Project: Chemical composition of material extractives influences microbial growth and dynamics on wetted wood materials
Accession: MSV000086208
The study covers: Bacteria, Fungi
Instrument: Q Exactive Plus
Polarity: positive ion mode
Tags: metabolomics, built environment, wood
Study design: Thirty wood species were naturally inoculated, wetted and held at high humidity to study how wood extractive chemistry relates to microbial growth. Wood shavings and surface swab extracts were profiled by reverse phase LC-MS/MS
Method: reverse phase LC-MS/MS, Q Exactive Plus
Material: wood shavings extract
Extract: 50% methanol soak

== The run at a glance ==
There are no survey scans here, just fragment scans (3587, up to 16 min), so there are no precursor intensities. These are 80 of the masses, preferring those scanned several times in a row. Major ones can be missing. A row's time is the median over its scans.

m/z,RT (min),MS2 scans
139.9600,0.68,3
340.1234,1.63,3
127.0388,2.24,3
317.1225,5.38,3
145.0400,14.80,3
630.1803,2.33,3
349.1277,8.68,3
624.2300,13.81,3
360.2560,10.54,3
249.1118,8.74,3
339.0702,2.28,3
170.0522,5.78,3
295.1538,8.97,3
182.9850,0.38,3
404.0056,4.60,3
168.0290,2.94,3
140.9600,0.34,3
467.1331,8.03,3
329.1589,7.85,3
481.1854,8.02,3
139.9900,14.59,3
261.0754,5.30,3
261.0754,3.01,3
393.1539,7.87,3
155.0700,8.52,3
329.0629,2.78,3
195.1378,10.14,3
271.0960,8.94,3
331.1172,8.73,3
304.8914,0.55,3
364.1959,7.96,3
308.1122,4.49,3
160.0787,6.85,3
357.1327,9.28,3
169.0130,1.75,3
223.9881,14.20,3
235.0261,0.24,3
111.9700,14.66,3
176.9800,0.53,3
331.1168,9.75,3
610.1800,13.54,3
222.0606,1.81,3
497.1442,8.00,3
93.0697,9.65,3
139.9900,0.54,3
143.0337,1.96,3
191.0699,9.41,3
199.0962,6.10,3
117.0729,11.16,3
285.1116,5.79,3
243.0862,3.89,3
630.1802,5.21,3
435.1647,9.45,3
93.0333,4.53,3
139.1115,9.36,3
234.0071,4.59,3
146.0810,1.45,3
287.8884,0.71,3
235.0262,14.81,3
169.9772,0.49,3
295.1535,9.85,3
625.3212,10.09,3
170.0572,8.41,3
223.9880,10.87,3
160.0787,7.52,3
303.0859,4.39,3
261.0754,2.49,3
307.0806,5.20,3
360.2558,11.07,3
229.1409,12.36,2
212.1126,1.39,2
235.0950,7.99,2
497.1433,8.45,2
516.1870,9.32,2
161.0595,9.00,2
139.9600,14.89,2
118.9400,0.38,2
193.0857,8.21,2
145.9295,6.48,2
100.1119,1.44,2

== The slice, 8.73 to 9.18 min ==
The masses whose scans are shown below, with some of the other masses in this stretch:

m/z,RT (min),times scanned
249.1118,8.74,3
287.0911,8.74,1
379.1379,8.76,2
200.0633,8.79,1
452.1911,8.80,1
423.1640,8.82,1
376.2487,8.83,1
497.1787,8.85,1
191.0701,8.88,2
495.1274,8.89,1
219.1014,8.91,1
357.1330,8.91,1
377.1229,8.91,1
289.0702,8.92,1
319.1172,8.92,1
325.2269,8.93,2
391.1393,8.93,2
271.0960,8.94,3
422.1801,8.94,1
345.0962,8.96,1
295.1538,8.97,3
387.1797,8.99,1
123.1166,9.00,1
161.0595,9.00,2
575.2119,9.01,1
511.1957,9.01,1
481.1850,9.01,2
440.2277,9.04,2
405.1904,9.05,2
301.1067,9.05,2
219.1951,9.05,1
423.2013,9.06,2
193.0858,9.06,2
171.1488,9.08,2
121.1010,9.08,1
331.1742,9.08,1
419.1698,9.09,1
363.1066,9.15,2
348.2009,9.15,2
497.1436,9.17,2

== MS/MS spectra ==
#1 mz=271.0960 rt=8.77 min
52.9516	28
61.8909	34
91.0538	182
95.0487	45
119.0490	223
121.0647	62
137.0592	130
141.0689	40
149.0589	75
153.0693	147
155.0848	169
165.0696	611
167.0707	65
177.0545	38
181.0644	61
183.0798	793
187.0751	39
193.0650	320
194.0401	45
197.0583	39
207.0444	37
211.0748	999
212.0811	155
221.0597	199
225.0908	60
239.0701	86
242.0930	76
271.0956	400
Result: [M+H]+ of C16H14O4; a weak lead is COc1cc(C=Cc2ccc(O)c(C=O)c2)ccc1O or something close to it. (p = 0.50). Likely class: Stilbenes.
Chance of each structure for C16H14O4 [M+H]+: COc1cc(C=Cc2ccc(O)c(C=O)c2)ccc1O, p=12%; COc1cc(C=Cc2ccc(O)cc2)cc(C=O)c1O (in silico), p=5%; other, p=83%
Peaks: m/z 91.0538 C7H7+; m/z 95.0487 C6H7O+; m/z 119.0490 C8H7O+; m/z 121.0647 C8H9O+; m/z 137.0592 C8H9O2+; m/z 149.0589 C9H9O2+; m/z 153.0693 C12H9+; m/z 155.0848 C12H11+; m/z 165.0696 C13H9+; m/z 167.0707 C9H11O3+; m/z 181.0644 C13H9O+ (loss of C3H6O3); m/z 183.0798 C13H11O+ (loss of C3H4O3); m/z 193.0650 C14H9O+ (loss of C2H6O3); m/z 211.0748 C14H11O2+ (loss of C2H4O2); m/z 221.0597 C15H9O2+; m/z 225.0908 C15H13O2+ (loss of CH2O2); m/z 239.0701 C15H11O3+ (loss of CH4O); m/z 271.0956 C16H15O4+ (precursor)

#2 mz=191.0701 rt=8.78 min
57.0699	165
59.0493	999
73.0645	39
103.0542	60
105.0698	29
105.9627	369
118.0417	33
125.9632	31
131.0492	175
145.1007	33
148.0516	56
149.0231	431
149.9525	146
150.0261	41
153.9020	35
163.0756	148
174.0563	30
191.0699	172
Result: The ion is C11H11O3+. (p = 0.97).
Peaks: m/z 59.0493 C3H7O+; m/z 103.0542 C8H7+ (loss of C3H4O3); m/z 131.0492 C9H7O+ (loss of C2H4O2); m/z 149.0231 C8H5O3+ (loss of C3H6); m/z 163.0756 C10H11O2+ (loss of CO); m/z 191.0699 C11H11O3+ (precursor)

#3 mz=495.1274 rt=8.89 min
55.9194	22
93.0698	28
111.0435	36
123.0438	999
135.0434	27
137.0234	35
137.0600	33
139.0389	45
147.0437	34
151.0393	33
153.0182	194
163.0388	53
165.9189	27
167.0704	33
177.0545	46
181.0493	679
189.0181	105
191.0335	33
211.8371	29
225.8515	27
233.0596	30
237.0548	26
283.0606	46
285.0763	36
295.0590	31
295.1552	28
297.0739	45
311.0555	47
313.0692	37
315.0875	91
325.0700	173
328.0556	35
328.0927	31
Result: Ion formula probably C26H23O10+. (p = 0.83).
Peaks: m/z 123.0438 C7H7O2+; m/z 139.0389 C7H7O3+; m/z 153.0182 C7H5O4+; m/z 163.0388 C9H7O3+; m/z 177.0545 C10H9O3+; m/z 181.0493 C9H9O4+; m/z 283.0606 C16H11O5+; m/z 311.0555 C17H11O6+; m/z 325.0700 C18H13O6+

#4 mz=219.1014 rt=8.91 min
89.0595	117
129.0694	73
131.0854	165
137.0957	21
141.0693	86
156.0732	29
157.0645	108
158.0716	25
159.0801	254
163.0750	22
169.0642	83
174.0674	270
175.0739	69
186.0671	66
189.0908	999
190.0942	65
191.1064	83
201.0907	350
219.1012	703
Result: The ion is C13H15O3+. Possibly formed in the source. (p = 1.00).
Peaks: m/z 129.0694 C10H9+ (loss of C3H6O3); m/z 131.0854 C10H11+ (loss of C3H4O3); m/z 141.0693 C11H9+ (loss of C2H6O3); m/z 157.0645 C11H9O+ (loss of C2H6O2); m/z 159.0801 C11H11O+ (loss of C2H4O2); m/z 169.0642 C12H9O+; m/z 174.0674 C11H10O2+•; m/z 189.0908 C12H13O2+ (loss of CH2O); m/z 191.1064 C12H15O2+ (loss of CO); m/z 201.0907 C13H13O2+ (loss of H2O); m/z 219.1012 C13H15O3+ (precursor)

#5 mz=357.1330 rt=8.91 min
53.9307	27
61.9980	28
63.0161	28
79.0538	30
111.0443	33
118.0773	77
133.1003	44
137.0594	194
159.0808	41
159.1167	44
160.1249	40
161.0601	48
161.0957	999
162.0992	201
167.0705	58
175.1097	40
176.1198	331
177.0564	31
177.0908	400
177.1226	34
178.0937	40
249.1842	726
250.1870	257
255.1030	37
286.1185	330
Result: Ion C20H21O6+, likely [M+H]+ of C20H20O6; structure open. (p = 0.77).
Chance of each structure: Conidendrin, COc1cc(C2c3cc(O)c(OC)cc3CC3C(=O)OCC32)ccc1O as [M+H]+, p=37%; Acutissimalignan b, COc1cc(C=C2C(=O)OCC2Cc2ccc(O)c(OC)c2)ccc1O as [M+H]+, p=6%; Hydroxymatairesinol, COc1cc(CC2C(=O)OCC2C(O)c2ccc(O)c(OC)c2)ccc1O as [M+H-H2O]+, p=5%; Pluviatolide, COc1cc(CC2C(=O)OCC2Cc2ccc3c(c2)OCO3)ccc1O as [M+H]+, p=4%; Balanophonin, COc1cc(C2Oc3c(OC)cc(C=CC=O)cc3C2CO)ccc1O as [M+H]+, p=3%; other, p=45%
Peaks: m/z 133.1003 C10H13+; m/z 137.0594 C8H9O2+; m/z 159.0808 C11H11O+; m/z 159.1167 C12H15+; m/z 161.0601 C10H9O2+; m/z 161.0957 C11H13O+; m/z 167.0705 C9H11O3+; m/z 176.1198 C12H16O+•; m/z 177.0908 C11H13O2+; m/z 286.1185 C17H18O4+•

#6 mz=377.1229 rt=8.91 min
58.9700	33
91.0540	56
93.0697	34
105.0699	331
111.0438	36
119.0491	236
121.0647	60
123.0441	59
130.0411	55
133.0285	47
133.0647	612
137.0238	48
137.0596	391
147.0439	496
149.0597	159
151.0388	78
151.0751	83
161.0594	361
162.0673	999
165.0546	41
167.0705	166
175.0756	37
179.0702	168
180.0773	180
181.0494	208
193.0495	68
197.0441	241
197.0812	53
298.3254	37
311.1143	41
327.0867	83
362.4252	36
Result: Ion C19H21O8+, likely [M+H]+ of C19H20O8; structure open. (p = 0.76).
Chance of each structure: COC(=O)c1cc(OC)c2c(c1)OC(c1ccc(O)c(OC)c1)C(CO)O2 as [M+H]+, p=14%; COc1cc(C(O)C(CO)Oc2c(OC)cc(C(=O)O)cc2OC)ccc1O as [M+H-H2O]+, p=4%; other, p=82%
Peaks: m/z 91.0540 C7H7+; m/z 105.0699 C8H9+; m/z 119.0491 C8H7O+; m/z 121.0647 C8H9O+; m/z 123.0441 C7H7O2+; m/z 133.0285 C8H5O2+; m/z 133.0647 C9H9O+; m/z 137.0238 C7H5O3+; m/z 137.0596 C8H9O2+; m/z 147.0439 C9H7O2+; m/z 149.0597 C9H9O2+; m/z 151.0388 C8H7O3+; m/z 151.0751 C9H11O2+; m/z 161.0594 C10H9O2+; m/z 162.0673 C10H10O2+•; m/z 165.0546 C9H9O3+; m/z 167.0705 C9H11O3+; m/z 179.0702 C10H11O3+; m/z 180.0773 C10H12O3+•; m/z 181.0494 C9H9O4+; m/z 193.0495 C10H9O4+; m/z 197.0441 C9H9O5+; m/z 197.0812 C10H13O4+; m/z 327.0867 C18H15O6+

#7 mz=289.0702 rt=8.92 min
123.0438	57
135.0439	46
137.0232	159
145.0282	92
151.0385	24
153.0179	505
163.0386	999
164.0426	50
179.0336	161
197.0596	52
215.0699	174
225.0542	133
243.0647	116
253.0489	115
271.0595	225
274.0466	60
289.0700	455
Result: Tentative: Eriodictyol (C15H12O6, [M+H]+), O=C1CC(c2ccc(O)c(O)c2)Oc2cc(O)cc(O)c21, or a close isomer. Ambiguous: 3-(3,4-Dihydroxyphenyl)-1-(2,4,6-trihydroxyphenyl)prop-2-en-1-one (O=C(C=Cc1ccc(O)c(O)c1)c1c(O)cc(O)cc1O) fits too.
Peaks: m/z 123.0438 C7H7O2+; m/z 135.0439 C8H7O2+; m/z 137.0232 C7H5O3+; m/z 145.0282 C9H5O2+; m/z 151.0385 C8H7O3+; m/z 153.0179 C7H5O4+; m/z 163.0386 C9H7O3+; m/z 179.0336 C9H7O4+; m/z 253.0489 C15H9O4+ (loss of 2 H2O); m/z 271.0595 C15H11O5+ (loss of H2O); m/z 289.0700 C15H13O6+ (precursor)

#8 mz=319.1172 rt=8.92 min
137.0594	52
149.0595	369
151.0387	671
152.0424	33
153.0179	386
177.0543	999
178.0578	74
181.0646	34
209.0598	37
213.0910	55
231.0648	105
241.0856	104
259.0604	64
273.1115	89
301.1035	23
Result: Ion C17H19O6+, likely [M+H]+ of C17H18O6; structure open. (p = 0.97).
Chance of each structure for C17H18O6 [M+H]+: COc1cc(C(=O)C(CO)c2ccc(O)c(OC)c2)ccc1O, p=41%; Erone, COc1cc(C(=O)C(CO)Oc2ccccc2OC)ccc1O, p=18%; COc1ccc(C(=O)C(O)Cc2ccc(O)c(OC)c2)c(O)c1, p=7%; COc1ccc(O)c(C(=O)C(CO)c2ccc(OC)c(O)c2)c1, p=4%; other, p=30%
Peaks: m/z 137.0594 C8H9O2+; m/z 149.0595 C9H9O2+; m/z 151.0387 C8H7O3+; m/z 153.0179 C7H5O4+; m/z 177.0543 C10H9O3+; m/z 213.0910 C14H13O2+; m/z 231.0648 C13H11O4+ (loss of C4H8O2); m/z 241.0856 C15H13O3+ (loss of C2H6O3); m/z 259.0604 C14H11O5+ (loss of C3H8O); m/z 273.1115 C16H17O4+ (loss of CH2O2)

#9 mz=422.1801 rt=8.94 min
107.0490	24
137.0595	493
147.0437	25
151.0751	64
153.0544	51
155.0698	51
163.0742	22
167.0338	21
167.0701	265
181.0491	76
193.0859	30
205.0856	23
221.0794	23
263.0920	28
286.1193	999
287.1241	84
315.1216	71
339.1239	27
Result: Ion C21H28NO8+, likely [M+NH4]+ of C21H24O8; structure open. (p = 0.94).
Peaks: m/z 137.0595 C8H9O2+; m/z 151.0751 C9H11O2+; m/z 153.0544 C8H9O3+; m/z 155.0698 C8H11O3+; m/z 167.0701 C9H11O3+; m/z 181.0491 C9H9O4+; m/z 286.1193 C17H18O4+•; m/z 315.1216 C18H19O5+

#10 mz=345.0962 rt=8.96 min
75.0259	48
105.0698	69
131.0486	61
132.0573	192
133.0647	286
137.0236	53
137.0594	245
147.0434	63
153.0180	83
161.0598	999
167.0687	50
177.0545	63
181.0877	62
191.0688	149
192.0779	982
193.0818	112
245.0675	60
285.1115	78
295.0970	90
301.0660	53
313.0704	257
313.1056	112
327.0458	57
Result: The ion is C18H17O7+. (p = 0.98).
Chance of each structure for C18H18O8 [M+H-H2O]+: COc1cc(C2Oc3cc(C(=O)O)ccc3OC2CO)cc(OC)c1O (in silico), p=11%; COc1cc(C2Oc3ccc(C(=O)O)cc3OC2CO)cc(OC)c1O (in silico), p=3%; other, p=86%
Peaks: m/z 105.0698 C8H9+; m/z 131.0486 C9H7O+; m/z 132.0573 C9H8O+•; m/z 133.0647 C9H9O+; m/z 137.0236 C7H5O3+; m/z 137.0594 C8H9O2+; m/z 147.0434 C9H7O2+; m/z 153.0180 C7H5O4+; m/z 161.0598 C10H9O2+; m/z 177.0545 C10H9O3+; m/z 192.0779 C11H12O3+•; m/z 313.0704 C17H13O6+ (loss of CH4O)

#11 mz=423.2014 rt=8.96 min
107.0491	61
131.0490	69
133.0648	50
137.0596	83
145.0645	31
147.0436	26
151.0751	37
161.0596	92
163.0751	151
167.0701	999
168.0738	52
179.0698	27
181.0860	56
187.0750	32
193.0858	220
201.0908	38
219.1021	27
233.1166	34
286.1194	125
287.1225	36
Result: [M+H]+ of C22H30O8; best candidate, uncertain: 5,5'-Dimethoxysecoisolariciresinol, COc1cc(CC(CO)C(CO)Cc2cc(OC)c(O)c(OC)c2)cc(OC)c1O. (p = 0.55).
Chance of each structure for C22H30O8 [M+H]+: 5,5'-Dimethoxysecoisolariciresinol, COc1cc(CC(CO)C(CO)Cc2cc(OC)c(O)c(OC)c2)cc(OC)c1O, p=55%; COc1cc(CC(O)C(O)CC(O)CCc2cc(OC)c(O)c(OC)c2)ccc1O, p=4%; other, p=41%
Peaks: m/z 107.0491 C7H7O+; m/z 131.0490 C9H7O+; m/z 133.0648 C9H9O+; m/z 137.0596 C8H9O2+; m/z 161.0596 C10H9O2+; m/z 163.0751 C10H11O2+; m/z 167.0701 C9H11O3+; m/z 181.0860 C10H13O3+; m/z 193.0858 C11H13O3+; m/z 286.1194 C17H18O4+•

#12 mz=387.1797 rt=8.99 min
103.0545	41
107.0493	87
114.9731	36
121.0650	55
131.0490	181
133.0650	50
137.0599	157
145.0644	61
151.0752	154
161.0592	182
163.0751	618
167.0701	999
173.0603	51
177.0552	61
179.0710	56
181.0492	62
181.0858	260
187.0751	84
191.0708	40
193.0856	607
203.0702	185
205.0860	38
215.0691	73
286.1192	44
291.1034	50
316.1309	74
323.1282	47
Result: Appears at about the same time as scan 11, and together they fit one molecule, C22H30O8, as [M+H]+ there and [M+H-2H2O]+ here. That would make the ion C22H27O6+.
Peaks: m/z 103.0545 C8H7+; m/z 107.0493 C7H7O+; m/z 121.0650 C8H9O+; m/z 131.0490 C9H7O+; m/z 133.0650 C9H9O+; m/z 137.0599 C8H9O2+; m/z 145.0644 C10H9O+; m/z 151.0752 C9H11O2+; m/z 161.0592 C10H9O2+; m/z 163.0751 C10H11O2+; m/z 167.0701 C9H11O3+; m/z 173.0603 C11H9O2+; m/z 177.0552 C10H9O3+; m/z 179.0710 C10H11O3+; m/z 181.0492 C9H9O4+; m/z 181.0858 C10H13O3+; m/z 187.0751 C12H11O2+; m/z 191.0708 C11H11O3+; m/z 193.0856 C11H13O3+; m/z 203.0702 C12H11O3+; m/z 215.0691 C13H11O3+; m/z 323.1282 C20H19O4+

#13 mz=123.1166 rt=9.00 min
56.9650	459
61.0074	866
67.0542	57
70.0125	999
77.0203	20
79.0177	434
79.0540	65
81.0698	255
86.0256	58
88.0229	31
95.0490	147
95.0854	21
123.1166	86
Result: Ion formula probably C9H15+. Possibly formed in the source. Some main peaks are unassigned, so the spectrum may be mixed.

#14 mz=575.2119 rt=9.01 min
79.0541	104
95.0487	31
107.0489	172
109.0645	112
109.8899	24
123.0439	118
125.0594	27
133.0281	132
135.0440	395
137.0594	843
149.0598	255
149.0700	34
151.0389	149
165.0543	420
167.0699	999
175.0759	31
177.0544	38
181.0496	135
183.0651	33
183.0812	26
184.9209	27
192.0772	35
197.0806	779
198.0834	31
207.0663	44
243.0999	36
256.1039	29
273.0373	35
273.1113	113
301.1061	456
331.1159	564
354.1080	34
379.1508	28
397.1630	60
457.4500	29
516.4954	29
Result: Ion C29H35O12+, likely [M+H]+ of C29H34O12; structure open. (p = 0.92).
Peaks: m/z 79.0541 C6H7+; m/z 107.0489 C7H7O+; m/z 109.0645 C7H9O+; m/z 123.0439 C7H7O2+; m/z 133.0281 C8H5O2+; m/z 135.0440 C8H7O2+; m/z 137.0594 C8H9O2+; m/z 149.0598 C9H9O2+; m/z 151.0389 C8H7O3+; m/z 165.0543 C9H9O3+; m/z 167.0699 C9H11O3+; m/z 181.0496 C9H9O4+; m/z 197.0806 C10H13O4+; m/z 273.1113 C16H17O4+; m/z 301.1061 C17H17O5+; m/z 331.1159 C18H19O6+; m/z 397.1630 C23H25O6+

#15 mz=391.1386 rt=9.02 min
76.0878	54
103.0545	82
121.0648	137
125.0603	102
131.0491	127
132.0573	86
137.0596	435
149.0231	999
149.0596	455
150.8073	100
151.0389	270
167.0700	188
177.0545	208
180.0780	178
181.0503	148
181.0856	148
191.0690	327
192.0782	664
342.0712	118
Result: Ion C20H23O8+, likely [M+H]+ of C20H22O8; structure open. (p = 0.94).
Peaks: m/z 103.0545 C8H7+; m/z 121.0648 C8H9O+; m/z 125.0603 C7H9O2+; m/z 131.0491 C9H7O+; m/z 137.0596 C8H9O2+; m/z 149.0231 C8H5O3+; m/z 149.0596 C9H9O2+; m/z 151.0389 C8H7O3+; m/z 167.0700 C9H11O3+; m/z 177.0545 C10H9O3+; m/z 180.0780 C10H12O3+•; m/z 181.0856 C10H13O3+; m/z 192.0782 C11H12O3+•

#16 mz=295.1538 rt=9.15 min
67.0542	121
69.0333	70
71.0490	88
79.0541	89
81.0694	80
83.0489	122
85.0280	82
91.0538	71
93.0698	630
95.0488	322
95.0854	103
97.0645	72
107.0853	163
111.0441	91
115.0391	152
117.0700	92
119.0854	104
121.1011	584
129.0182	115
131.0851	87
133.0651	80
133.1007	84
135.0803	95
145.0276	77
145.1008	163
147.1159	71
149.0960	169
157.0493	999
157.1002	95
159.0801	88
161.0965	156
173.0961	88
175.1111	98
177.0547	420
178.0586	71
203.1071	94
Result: Ion C16H23O5+, likely [M+H]+ of C16H22O5; structure open. (p = 0.92).
Peaks: m/z 67.0542 C5H7+; m/z 69.0333 C4H5O+; m/z 71.0490 C4H7O+; m/z 79.0541 C6H7+; m/z 81.0694 C6H9+; m/z 83.0489 C5H7O+; m/z 85.0280 C4H5O2+; m/z 91.0538 C7H7+; m/z 93.0698 C7H9+; m/z 95.0488 C6H7O+; m/z 95.0854 C7H11+; m/z 97.0645 C6H9O+; m/z 107.0853 C8H11+; m/z 111.0441 C6H7O2+; m/z 115.0391 C5H7O3+; m/z 117.0700 C9H9+; m/z 119.0854 C9H11+; m/z 121.1011 C9H13+; m/z 129.0182 C5H5O4+; m/z 131.0851 C10H11+; m/z 133.0651 C9H9O+; m/z 133.1007 C10H13+; m/z 135.0803 C9H11O+; m/z 145.0276 C9H5O2+; m/z 145.1008 C11H13+; m/z 147.1159 C11H15+; m/z 149.0960 C10H13O+; m/z 157.0493 C7H9O4+; m/z 157.1002 C12H13+; m/z 159.0801 C11H11O+; m/z 161.0965 C11H13O+; m/z 173.0961 C12H13O+; m/z 175.1111 C12H15O+; m/z 177.0547 C10H9O3+; m/z 203.1071 C13H15O2+ (loss of C3H8O3)

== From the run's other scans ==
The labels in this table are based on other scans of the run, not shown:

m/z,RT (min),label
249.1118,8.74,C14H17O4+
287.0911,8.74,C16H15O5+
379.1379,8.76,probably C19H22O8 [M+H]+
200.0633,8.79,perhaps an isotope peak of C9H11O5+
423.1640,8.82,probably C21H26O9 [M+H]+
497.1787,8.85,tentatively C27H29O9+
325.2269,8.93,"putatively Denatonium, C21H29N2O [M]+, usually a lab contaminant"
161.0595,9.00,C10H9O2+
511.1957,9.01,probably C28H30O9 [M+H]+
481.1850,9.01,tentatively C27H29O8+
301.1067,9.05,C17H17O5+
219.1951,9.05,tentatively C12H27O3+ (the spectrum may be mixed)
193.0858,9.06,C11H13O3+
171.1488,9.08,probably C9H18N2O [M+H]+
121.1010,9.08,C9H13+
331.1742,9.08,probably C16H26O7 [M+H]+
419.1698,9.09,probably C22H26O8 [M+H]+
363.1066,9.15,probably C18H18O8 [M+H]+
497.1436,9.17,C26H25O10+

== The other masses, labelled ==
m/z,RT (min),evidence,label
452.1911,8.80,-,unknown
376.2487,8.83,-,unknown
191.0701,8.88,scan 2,C11H11O3+
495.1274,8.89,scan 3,tentatively C26H23O10+
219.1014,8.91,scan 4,C13H15O3+
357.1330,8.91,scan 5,probably C20H20O6 [M+H]+
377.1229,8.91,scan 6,probably C19H20O8 [M+H]+
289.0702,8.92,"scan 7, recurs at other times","tentatively Eriodictyol or an isomer, C15H12O6 [M+H]+ (perhaps background, or a peak's tail)"
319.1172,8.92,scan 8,probably C17H18O6 [M+H]+
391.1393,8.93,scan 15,probably C20H22O8 [M+H]+
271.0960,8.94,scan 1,"tentatively COc1cc(C=Cc2ccc(O)c(C=O)c2)ccc1O or an isomer, C16H14O4 [M+H]+"
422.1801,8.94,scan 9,probably C21H24O8 [M+NH4]+
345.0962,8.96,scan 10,C18H17O7+
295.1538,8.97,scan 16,probably C16H22O5 [M+H]+
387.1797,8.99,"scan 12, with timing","probably [M+H-2H2O]+ of the molecule that gives 423.2013 (tentatively 5,5'-Dimethoxysecoisolariciresinol)"
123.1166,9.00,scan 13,tentatively C9H15+ (the spectrum may be mixed)
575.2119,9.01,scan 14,probably C29H34O12 [M+H]+
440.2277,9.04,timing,"probably [M+NH4]+ of the molecule that gives 423.2013 (tentatively 5,5'-Dimethoxysecoisolariciresinol)"
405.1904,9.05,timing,"probably [M+H-H2O]+ of the molecule that gives 423.2013 (tentatively 5,5'-Dimethoxysecoisolariciresinol)"
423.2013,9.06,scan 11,"tentatively 5,5'-Dimethoxysecoisolariciresinol, C22H30O8 [M+H]+"
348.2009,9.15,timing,probably [M+NH4]+ of the molecule that gives 331.1742 (C16H26O7)

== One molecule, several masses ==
- At 9.06 min, 4 masses probably come from one molecule, tentatively 5,5'-Dimethoxysecoisolariciresinol (C22H30O8): 423.2013 [M+H]+, 440.2277 [M+NH4]+, 405.1904 [M+H-H2O]+ and 387.1797 [M+H-2H2O]+.
- At 9.08 min, 2 masses probably come from one molecule, C16H26O7: 331.1742 [M+H]+ and 348.2009 [M+NH4]+.